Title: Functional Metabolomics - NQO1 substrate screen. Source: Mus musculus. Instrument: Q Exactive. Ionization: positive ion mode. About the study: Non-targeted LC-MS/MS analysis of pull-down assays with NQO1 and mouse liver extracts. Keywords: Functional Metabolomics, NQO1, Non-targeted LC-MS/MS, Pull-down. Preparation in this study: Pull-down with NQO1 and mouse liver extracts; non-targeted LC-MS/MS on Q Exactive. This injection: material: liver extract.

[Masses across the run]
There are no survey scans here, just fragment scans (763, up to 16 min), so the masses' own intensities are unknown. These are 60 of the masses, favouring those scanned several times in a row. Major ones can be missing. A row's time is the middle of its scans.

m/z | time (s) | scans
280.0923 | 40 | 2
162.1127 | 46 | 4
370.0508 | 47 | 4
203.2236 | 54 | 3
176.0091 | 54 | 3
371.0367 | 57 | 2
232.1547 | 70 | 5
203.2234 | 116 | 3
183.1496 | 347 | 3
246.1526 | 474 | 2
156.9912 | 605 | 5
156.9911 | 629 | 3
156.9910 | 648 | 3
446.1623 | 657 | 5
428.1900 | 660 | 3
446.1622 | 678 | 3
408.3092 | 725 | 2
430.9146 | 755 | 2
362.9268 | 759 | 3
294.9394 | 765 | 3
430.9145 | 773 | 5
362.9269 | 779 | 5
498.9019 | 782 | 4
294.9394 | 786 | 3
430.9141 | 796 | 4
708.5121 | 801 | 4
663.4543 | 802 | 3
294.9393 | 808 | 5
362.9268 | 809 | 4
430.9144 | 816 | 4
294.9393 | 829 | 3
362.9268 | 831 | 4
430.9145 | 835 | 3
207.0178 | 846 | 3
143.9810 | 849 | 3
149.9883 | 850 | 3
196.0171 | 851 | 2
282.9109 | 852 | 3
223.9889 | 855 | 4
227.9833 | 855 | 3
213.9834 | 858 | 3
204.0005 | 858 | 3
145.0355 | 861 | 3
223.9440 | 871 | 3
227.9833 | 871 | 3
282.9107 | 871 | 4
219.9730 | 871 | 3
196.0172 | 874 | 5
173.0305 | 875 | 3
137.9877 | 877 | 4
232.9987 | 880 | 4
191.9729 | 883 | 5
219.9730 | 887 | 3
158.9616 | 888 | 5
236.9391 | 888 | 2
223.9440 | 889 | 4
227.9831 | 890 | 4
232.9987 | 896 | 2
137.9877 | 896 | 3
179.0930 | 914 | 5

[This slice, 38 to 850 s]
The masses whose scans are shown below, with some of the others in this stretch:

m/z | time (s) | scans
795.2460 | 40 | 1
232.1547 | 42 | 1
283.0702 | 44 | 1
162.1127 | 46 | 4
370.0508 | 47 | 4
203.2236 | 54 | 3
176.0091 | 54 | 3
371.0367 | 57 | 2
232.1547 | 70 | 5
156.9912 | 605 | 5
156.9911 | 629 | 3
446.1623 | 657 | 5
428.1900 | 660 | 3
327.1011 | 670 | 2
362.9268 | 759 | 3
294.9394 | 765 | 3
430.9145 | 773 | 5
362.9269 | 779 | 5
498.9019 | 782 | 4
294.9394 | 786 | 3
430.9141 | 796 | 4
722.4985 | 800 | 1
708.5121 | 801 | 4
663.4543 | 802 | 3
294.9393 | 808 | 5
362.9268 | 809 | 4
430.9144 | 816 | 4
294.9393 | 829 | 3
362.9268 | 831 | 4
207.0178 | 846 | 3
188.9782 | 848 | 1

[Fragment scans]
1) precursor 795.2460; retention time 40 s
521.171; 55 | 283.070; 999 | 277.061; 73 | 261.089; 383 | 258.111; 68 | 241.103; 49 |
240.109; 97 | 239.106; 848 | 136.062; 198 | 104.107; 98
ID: Unassigned.

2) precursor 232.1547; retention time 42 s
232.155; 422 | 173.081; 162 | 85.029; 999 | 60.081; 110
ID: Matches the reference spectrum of CAR 4:0: C11H22NO4, ion [M]+.
Annotated peaks: m/z 60.081 C3H10N+ | m/z 85.029 C4H5O2+ | m/z 173.081 C8H13O4+ | m/z 232.155 C11H22NO4+ precursor

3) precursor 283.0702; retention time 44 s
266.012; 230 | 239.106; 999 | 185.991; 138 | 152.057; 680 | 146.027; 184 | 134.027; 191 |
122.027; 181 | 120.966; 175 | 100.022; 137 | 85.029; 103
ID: Not annotated.

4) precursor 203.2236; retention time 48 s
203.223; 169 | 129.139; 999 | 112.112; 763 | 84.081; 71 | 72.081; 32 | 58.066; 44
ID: [M+H]+, C10H26N4, NCCCNCCCCNCCCN, Spermine [level 2]. Compound class: Organonitrogen compounds.
Annotated peaks: m/z 58.066 C3H8N+ | m/z 72.081 C4H10N+ | m/z 84.081 C5H10N+ | m/z 129.139 C7H17N2+ (piece *CCCCNCCCN) | m/z 203.223 C10H27N4+ precursor

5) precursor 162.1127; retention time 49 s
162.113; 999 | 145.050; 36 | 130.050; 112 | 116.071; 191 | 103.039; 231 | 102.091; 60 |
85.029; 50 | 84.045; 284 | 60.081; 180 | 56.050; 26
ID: The ion is C7H16NO3+. Class: Organonitrogen compounds.
Annotated peaks: m/z 56.050 C3H6N+ | m/z 60.081 C3H10N+ | m/z 84.045 C4H6NO+ | m/z 85.029 C4H5O2+ | m/z 102.091 C5H12NO+ | m/z 103.039 C4H7O3+ | m/z 116.071 C5H10NO2+ | m/z 162.113 C7H16NO3+ precursor

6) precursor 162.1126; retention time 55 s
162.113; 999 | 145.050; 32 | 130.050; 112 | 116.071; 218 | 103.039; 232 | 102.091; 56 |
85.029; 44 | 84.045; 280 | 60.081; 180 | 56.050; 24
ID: The ion is C7H16NO3+.
Annotated peaks: m/z 56.050 C3H6N+ | m/z 60.081 C3H10N+ | m/z 84.045 C4H6NO+ | m/z 85.029 C4H5O2+ | m/z 102.091 C5H12NO+ | m/z 103.039 C4H7O3+ | m/z 116.071 C5H10NO2+ | m/z 162.113 C7H16NO3+ precursor

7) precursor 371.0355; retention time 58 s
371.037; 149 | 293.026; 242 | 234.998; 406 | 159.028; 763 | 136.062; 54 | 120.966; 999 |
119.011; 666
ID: C10H13N4O8P, seen as [M+Na]+. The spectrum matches Inosine-5'-monophosphate, O=P(O)(O)OCC1OC(n2cnc3c(O)ncnc32)C(O)C1O (MSI level 2). Class: Nucleosides, nucleotides, and analogues / Purine nucleotides.
Annotated peaks: m/z 119.011 C5H4NaO2+ | m/z 371.037 C10H13N4NaO8P+ precursor

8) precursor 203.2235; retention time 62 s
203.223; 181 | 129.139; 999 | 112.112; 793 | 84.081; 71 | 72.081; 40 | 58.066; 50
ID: Neutral formula C10H26N4 ([M+H]+); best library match Spermine, SMILES C(CCN)NCCCCNCCCN.
Annotated peaks: m/z 58.066 C3H8N+ | m/z 72.081 C4H10N+ | m/z 84.081 C5H10N+ | m/z 129.139 C7H17N2+ (piece *CCCCNCCCN) | m/z 203.223 C10H27N4+ precursor

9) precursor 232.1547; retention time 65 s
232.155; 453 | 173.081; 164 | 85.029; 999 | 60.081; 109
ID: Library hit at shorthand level: CAR 4:0 | C11H22NO4 | [M]+.
Annotated peaks: m/z 60.081 C3H10N+ | m/z 85.029 C4H5O2+ | m/z 173.081 C8H13O4+ | m/z 232.155 C11H22NO4+ precursor

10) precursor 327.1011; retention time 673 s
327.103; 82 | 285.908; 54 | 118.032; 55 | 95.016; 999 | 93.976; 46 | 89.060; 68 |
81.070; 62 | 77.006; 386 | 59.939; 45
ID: Candidate ion formulas, none certain: C14H19N2O5S+, score 0.31.

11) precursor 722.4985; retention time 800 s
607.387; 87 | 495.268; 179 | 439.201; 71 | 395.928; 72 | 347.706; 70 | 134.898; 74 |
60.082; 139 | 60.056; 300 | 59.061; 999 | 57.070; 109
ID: No annotation.

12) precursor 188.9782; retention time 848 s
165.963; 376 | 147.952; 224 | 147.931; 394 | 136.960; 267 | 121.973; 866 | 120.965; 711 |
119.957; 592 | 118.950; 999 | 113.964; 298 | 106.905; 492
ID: Likely inorganic or metal-containing ion.

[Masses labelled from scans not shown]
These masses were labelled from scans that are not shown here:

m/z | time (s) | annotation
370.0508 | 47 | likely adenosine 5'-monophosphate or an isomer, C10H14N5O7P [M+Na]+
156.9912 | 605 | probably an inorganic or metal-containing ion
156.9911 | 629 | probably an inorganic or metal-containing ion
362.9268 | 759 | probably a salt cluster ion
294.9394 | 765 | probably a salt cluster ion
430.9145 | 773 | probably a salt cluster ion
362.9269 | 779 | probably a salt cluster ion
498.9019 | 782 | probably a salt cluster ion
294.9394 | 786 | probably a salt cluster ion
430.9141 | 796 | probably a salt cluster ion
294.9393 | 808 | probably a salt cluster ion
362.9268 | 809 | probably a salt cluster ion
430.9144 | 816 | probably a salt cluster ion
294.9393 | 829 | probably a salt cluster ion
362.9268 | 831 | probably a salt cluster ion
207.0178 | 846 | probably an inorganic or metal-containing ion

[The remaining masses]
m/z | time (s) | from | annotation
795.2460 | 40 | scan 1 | unknown
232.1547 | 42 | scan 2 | putatively CAR 4:0, C11H22NO4 [M]+
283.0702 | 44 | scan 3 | unknown
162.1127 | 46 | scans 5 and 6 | C7H16NO3+
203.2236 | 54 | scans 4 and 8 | putatively Spermine, C10H26N4 [M+H]+
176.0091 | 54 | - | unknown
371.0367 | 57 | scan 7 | putatively Inosine-5'-monophosphate, C10H13N4O8P [M+Na]+
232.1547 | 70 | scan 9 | putatively CAR 4:0, C11H22NO4 [M]+
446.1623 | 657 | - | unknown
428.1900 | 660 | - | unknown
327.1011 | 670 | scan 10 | unknown
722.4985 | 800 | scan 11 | unknown
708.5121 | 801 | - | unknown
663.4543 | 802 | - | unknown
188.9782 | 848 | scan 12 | probably an inorganic or metal-containing ion